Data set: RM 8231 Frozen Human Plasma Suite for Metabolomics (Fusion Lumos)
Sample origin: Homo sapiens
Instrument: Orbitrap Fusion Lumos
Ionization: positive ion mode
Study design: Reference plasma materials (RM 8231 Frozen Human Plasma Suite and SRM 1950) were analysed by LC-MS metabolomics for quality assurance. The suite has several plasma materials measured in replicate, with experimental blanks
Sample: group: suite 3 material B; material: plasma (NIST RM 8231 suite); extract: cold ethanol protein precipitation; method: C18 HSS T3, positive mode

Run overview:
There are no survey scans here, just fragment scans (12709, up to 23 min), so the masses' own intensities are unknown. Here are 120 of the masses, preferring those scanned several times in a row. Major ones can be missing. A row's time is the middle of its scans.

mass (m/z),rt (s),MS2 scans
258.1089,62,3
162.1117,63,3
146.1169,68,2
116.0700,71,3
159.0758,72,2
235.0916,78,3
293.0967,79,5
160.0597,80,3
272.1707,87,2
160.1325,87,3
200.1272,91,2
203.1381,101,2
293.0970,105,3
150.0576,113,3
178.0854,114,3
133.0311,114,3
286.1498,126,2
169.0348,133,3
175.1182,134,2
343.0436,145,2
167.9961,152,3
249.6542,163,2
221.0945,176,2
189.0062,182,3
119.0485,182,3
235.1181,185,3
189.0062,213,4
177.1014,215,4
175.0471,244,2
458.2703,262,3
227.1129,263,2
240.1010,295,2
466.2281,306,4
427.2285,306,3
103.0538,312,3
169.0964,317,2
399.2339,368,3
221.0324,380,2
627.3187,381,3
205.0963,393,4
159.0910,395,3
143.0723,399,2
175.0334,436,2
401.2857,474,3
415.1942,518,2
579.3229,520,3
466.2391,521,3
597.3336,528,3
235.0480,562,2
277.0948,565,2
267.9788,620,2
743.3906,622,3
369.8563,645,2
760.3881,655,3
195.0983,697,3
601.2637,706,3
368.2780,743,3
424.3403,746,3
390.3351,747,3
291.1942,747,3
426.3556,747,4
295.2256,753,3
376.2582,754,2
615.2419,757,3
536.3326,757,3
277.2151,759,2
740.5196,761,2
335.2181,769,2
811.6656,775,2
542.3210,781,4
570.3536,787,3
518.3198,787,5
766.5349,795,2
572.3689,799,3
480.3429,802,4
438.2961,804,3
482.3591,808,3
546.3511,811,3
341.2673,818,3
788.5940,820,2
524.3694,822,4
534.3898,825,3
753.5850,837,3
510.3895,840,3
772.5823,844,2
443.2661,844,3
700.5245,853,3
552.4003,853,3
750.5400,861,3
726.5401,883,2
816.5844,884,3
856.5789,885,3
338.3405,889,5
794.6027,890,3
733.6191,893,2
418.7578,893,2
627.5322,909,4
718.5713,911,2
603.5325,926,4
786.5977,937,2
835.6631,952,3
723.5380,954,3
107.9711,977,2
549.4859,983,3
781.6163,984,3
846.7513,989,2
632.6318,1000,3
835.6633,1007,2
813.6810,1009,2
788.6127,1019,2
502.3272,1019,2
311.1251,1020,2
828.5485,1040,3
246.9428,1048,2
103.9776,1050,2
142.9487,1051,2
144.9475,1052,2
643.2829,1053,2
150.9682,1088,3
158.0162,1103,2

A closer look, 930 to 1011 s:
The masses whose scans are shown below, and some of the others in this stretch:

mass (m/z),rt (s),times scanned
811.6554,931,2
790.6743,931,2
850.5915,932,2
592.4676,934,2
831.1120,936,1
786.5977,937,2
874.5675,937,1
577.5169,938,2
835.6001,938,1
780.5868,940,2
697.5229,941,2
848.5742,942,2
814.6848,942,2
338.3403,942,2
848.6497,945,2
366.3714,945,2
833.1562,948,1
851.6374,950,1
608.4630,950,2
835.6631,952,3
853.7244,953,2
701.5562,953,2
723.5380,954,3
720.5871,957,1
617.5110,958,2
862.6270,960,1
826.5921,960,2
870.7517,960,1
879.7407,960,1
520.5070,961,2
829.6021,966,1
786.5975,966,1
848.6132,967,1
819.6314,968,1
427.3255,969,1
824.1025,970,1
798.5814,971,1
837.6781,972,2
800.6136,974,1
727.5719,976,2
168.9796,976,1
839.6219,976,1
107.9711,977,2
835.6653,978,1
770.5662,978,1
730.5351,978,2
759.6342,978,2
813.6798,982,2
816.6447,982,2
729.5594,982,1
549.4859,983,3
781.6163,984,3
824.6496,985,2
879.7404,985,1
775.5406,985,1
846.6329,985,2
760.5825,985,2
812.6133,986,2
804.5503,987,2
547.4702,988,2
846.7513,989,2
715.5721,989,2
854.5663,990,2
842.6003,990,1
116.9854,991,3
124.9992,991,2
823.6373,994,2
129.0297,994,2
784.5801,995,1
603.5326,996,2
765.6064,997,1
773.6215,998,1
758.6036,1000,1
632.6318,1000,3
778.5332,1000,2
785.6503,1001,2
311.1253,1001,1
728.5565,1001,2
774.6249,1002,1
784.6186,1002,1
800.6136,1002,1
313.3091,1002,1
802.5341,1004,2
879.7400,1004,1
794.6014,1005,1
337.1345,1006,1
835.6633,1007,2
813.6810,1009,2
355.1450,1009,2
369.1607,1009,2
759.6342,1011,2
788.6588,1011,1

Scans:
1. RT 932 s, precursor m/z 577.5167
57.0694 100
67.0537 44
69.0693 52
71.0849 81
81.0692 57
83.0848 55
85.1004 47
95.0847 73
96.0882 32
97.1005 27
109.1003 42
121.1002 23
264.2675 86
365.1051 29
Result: Likely formula C37H70O5 ([M+H-H2O]+, ion C37H69O4+). Confidence 0.84. Class: Glycerolipids.

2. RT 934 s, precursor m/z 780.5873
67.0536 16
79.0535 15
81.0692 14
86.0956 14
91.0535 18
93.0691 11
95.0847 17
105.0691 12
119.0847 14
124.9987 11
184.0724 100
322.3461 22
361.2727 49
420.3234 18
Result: The ion is C45H83NO7P+. Confidence 1.00. Class: Glycerophospholipids.

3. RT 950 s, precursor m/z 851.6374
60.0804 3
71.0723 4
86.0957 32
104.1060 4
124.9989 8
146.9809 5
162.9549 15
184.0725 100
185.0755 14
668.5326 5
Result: Lipid SM 42:2;O2 (C47H93N2O6P, [M+K]+); chains and positions are not fixed. This ion alone may not settle the call. Confidence 0.93.

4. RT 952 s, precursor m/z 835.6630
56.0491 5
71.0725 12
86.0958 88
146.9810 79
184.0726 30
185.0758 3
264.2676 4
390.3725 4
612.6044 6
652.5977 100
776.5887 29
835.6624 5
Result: Elutes with scan 3, and together they fit one molecule, C47H93N2O6P, as [M+K]+ there and [M+Na]+ here. Lipid SM 42:2;O2 (C47H93N2O6P, [M+Na]+); chains and positions are not fixed. Confidence 0.92.

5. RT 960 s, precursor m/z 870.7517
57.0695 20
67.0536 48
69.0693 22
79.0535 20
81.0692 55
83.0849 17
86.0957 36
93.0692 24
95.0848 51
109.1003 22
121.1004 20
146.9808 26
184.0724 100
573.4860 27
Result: Level 4: C55H100NO6+.

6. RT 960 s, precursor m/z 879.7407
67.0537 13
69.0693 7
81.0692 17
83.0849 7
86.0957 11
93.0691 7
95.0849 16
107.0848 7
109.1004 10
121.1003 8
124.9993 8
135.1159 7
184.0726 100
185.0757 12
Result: Low-mass fragments fit 109.1004 C8H13+, 95.0849 C7H11+, 86.0957 C5H12N+, 81.0692 C6H9+, 67.0537 C5H7+. Formula: undetermined. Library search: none.

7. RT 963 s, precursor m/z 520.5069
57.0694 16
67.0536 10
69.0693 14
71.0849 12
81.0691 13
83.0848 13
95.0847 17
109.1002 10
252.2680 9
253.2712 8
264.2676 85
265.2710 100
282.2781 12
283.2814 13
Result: ceramide; Cer 18:1;O2/16:0; C34H67NO3; [M+H-H2O]+.

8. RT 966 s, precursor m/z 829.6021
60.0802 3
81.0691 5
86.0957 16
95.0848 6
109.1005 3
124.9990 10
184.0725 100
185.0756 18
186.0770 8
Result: Low-mass fragments fit 95.0848 C7H11+, 86.0957 C5H12N+. Formula: undetermined. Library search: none.

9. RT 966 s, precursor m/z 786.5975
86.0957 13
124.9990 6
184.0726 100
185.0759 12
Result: The ion is C44H85NO8P+. Confidence 1.00. Class: Glycerophospholipids.

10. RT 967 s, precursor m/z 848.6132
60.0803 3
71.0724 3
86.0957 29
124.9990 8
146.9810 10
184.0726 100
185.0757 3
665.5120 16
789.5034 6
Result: Likely formula C49H86NO8P ([M+H]+, ion C49H87NO8P+). Confidence 0.97. Class: Glycerophospholipids.

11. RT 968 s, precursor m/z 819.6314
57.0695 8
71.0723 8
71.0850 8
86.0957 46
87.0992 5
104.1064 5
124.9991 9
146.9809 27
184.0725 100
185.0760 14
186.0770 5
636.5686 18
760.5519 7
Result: The ion is C46H89N2NaO6P+. This ion alone may not settle the call. Confidence 0.94.

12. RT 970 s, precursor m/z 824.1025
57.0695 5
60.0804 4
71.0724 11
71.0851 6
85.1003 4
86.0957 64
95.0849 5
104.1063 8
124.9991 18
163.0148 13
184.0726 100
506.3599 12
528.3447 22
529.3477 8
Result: Low-mass fragments fit 104.1063 C5H14NO+, 86.0957 C5H12N+, 71.0851 C5H11+, 57.0695 C4H9+. Formula: undetermined. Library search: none.

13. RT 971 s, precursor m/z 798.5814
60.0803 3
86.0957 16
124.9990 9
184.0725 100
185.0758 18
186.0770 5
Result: Best ion formula, uncertain: C45H83NO8P+.

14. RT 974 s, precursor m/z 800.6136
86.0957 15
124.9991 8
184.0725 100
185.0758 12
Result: The ion is C45H87NO8P+. Confidence 1.00. Class: Glycerophospholipids.

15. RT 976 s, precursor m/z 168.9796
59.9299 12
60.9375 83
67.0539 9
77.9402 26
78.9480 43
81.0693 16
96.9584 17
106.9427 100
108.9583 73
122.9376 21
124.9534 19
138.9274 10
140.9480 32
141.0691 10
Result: Reads as inorganic or metal-containing ion. Confidence 0.80.

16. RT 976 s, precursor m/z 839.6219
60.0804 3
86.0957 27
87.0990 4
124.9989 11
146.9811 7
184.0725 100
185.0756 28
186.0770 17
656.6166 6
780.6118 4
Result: The ion is C45H89N2NaO8P+. This ion alone may not settle the call. Confidence 0.90.

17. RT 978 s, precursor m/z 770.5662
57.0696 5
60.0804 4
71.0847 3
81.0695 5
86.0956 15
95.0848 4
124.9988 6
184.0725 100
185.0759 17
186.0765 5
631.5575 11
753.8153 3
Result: The ion is C43H81NO8P+. Confidence 1.00. Class: Glycerophospholipids.

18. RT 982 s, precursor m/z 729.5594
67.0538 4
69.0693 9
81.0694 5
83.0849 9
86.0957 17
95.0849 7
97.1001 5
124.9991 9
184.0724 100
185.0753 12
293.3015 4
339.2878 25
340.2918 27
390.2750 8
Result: Best ion formula, uncertain: C41H79NO7P+. The selected precursor is its M+1 isotope peak. Confidence 0.76.

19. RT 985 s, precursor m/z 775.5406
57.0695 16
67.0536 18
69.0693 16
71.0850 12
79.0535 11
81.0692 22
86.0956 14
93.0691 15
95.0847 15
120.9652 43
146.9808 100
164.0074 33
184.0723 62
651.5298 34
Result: Low-mass fragments fit 95.0847 C7H11+, 81.0692 C6H9+, 69.0693 C5H9+, 67.0536 C5H7+, 57.0695 C4H9+. Formula: undetermined. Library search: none.

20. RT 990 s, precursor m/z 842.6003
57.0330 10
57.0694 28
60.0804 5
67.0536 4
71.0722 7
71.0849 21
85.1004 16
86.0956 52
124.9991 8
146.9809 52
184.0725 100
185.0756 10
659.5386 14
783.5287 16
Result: The ion is C48H86NNaO7P+. This ion alone may not settle the call. Confidence 0.91.

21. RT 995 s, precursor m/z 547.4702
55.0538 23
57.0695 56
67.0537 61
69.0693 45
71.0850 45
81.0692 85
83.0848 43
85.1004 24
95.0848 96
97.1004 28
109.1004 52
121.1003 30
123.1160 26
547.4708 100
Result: The ion is C35H63O4+. Confidence 0.99. Class: Glycerolipids.

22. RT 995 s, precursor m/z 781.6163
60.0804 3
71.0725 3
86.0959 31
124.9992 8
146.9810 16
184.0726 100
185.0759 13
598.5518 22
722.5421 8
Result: The ion is C43H87N2NaO6P+. Confidence 0.96. Class: Sphingolipids.

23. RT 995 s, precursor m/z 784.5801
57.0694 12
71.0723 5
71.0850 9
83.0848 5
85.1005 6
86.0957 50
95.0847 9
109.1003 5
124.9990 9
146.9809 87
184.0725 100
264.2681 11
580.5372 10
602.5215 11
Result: The ion is C42H84NNaO8P+. Confidence 0.95. Class: Glycerophospholipids.

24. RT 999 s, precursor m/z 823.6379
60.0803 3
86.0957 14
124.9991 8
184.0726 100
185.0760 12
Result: Probably PC O-40:5, C48H88NO7P, as [M+H]+. The selected precursor is its M+1 isotope peak. Confidence 0.81.

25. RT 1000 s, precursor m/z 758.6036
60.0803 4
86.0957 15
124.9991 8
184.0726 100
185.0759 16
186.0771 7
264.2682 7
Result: The ion is C43H85NO7P+. Confidence 0.99. Class: Glycerophospholipids.

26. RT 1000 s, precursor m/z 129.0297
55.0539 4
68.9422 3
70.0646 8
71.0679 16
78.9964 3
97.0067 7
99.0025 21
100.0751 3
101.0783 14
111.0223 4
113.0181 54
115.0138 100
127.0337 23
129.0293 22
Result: Probably not a sample metabolite as such: magnesium adduct ion, MgC6H5N2+. Confidence 0.91.

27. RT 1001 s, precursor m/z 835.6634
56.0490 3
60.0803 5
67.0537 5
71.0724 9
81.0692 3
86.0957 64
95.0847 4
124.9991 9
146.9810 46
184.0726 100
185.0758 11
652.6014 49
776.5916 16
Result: The ion is C47H93N2NaO6P+. Confidence 0.92. Class: Sphingolipids.

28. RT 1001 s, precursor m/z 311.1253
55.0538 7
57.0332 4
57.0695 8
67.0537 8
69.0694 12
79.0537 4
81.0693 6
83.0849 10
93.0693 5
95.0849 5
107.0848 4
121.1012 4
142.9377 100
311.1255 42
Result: Low-mass fragments fit 83.0849 C6H11+, 69.0694 C5H9+, 67.0537 C5H7+, 57.0695 C4H9+, 55.0538 C4H7+. Formula: undetermined. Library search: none.

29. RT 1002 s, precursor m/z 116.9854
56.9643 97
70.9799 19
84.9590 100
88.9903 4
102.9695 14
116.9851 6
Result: Reads as inorganic or metal-containing ion. Confidence 0.80.

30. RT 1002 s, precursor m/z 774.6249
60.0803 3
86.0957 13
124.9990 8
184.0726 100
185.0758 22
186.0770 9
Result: Probably PC O-36:2, C44H86NO7P, as [M+H]+. The selected precursor is its M+2 isotope peak. Confidence 0.71.

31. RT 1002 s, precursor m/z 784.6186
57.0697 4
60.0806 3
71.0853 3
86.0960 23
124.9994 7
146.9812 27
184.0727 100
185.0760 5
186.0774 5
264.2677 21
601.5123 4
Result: Likely formula C45H86NO7P ([M+H]+, ion C45H87NO7P+). Confidence 0.90. Class: Glycerophospholipids. This scan alone may not settle the call.

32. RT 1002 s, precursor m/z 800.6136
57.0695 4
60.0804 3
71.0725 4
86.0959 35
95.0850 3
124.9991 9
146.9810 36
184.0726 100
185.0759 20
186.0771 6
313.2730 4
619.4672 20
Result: Likely formula C45H86NO8P ([M+H]+, ion C45H87NO8P+). Confidence 0.89. Class: Glycerophospholipids.

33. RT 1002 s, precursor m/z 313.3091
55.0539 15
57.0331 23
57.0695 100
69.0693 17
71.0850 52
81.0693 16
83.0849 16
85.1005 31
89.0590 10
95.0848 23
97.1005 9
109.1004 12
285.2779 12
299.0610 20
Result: Mass differences fit C2H4 to 285.2779. Likely formula C20H40O2 ([M+H]+, ion C20H41O2+). Confidence 0.97. Class: Fatty Acyls.

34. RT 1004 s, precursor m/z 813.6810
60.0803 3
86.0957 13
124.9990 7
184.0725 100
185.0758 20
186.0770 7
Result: [M+H]+ of SM 42:2;O2, C47H93N2O6P (rule-based lipid annotation).

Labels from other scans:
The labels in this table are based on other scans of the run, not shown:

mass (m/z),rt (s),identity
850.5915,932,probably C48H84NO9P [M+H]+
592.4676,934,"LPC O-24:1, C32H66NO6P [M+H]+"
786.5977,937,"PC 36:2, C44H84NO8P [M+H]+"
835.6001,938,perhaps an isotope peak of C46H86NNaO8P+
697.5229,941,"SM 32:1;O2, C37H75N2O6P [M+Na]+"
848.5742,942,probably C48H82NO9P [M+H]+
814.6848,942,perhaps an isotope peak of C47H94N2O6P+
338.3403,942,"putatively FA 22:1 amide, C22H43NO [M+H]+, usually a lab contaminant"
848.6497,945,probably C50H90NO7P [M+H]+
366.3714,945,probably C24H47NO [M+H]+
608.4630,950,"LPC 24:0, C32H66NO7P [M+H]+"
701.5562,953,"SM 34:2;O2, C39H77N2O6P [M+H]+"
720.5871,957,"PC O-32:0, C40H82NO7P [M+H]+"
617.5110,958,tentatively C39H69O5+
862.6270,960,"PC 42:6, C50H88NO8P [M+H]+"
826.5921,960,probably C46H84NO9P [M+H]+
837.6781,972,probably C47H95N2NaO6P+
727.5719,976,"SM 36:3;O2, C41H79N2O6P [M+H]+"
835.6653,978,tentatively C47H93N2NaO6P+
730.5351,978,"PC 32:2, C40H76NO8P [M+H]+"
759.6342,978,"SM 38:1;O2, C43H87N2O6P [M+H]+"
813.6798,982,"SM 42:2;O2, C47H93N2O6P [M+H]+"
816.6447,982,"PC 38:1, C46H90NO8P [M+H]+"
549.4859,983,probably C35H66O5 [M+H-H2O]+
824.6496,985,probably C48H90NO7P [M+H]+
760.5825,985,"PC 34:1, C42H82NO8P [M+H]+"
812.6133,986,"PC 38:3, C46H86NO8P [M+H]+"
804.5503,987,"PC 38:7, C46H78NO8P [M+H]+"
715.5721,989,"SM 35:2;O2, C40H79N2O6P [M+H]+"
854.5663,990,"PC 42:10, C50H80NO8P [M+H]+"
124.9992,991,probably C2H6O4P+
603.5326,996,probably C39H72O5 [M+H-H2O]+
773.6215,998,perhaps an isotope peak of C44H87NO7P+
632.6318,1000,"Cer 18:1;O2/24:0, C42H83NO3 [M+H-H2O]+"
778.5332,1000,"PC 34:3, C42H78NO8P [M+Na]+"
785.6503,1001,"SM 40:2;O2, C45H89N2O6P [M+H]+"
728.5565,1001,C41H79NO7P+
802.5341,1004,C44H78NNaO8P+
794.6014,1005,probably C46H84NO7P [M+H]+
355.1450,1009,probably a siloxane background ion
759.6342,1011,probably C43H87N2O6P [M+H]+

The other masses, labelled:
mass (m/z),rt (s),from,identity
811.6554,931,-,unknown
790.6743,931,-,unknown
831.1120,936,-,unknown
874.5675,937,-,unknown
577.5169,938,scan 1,probably C37H70O5 [M+H-H2O]+
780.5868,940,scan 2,C45H83NO7P+
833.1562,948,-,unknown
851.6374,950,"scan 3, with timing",probably [M+K]+ of the molecule that gives 835.6631 (SM 42:2;O2)
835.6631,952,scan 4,"SM 42:2;O2, C47H93N2O6P [M+Na]+"
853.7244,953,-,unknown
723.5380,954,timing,probably [M+Na]+ of the molecule that gives 701.5562 (SM 34:2;O2)
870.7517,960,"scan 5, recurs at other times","C55H100NO6+ (perhaps background, or a peak's tail)"
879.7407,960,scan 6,unknown
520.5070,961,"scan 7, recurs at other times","Cer 18:1;O2/16:0, C34H67NO3 [M+H-H2O]+ (perhaps background, or a peak's tail)"
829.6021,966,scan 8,unknown
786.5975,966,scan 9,C44H85NO8P+
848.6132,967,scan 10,probably C49H86NO8P [M+H]+
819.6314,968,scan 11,probably C46H89N2NaO6P+
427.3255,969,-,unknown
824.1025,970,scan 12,unknown
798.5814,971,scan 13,perhaps an isotope peak of C45H83NO8P+
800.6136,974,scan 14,C45H87NO8P+
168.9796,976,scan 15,probably an inorganic or metal-containing ion
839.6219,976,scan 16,probably C45H89N2NaO8P+
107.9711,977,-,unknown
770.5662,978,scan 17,C43H81NO8P+
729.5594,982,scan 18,perhaps an isotope peak of C41H79NO7P+
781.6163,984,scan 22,C43H87N2NaO6P+
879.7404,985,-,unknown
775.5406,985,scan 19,unknown
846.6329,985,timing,probably [M+Na]+ of the molecule that gives 824.6496 (C48H90NO7P)
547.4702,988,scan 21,C35H63O4+
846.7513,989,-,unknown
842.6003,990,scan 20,probably C48H86NNaO7P+
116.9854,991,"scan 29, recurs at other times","probably an inorganic or metal-containing ion (perhaps background, or a peak's tail)"
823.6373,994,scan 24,perhaps an isotope peak of C48H89NO7P+
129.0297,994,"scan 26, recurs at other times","probably a magnesium adduct ion (perhaps background, or a peak's tail)"
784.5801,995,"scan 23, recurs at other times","C42H84NNaO8P+ (perhaps background, or a peak's tail)"
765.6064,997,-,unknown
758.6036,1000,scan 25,C43H85NO7P+
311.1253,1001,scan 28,unknown
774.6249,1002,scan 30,perhaps an isotope peak of C44H87NO7P+
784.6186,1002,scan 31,probably C45H86NO7P [M+H]+
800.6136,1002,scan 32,probably C45H86NO8P [M+H]+
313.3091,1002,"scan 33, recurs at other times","probably C20H40O2 [M+H]+ (perhaps background, or a peak's tail)"
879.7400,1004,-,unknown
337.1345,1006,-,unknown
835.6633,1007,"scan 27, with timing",probably [M+Na]+ of the molecule that gives 813.6810 (SM 42:2;O2)
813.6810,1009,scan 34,"SM 42:2;O2, C47H93N2O6P [M+H]+"
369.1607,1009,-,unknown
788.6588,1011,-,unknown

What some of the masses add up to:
- At 952 s, 2 masses probably come from one molecule, SM 42:2;O2 (C47H93N2O6P): 835.6631 [M+Na]+ and 851.6374 [M+K]+.
- At 953 s, 2 masses probably come from one molecule, SM 34:2;O2 (C39H77N2O6P): 701.5562 [M+H]+ and 723.5380 [M+Na]+.
- At 985 s, 2 masses probably come from one molecule, C48H90NO7P: 824.6496 [M+H]+ and 846.6329 [M+Na]+.
- At 1009 s, 2 masses probably come from one molecule, SM 42:2;O2 (C47H93N2O6P): 813.6810 [M+H]+ and 835.6633 [M+Na]+.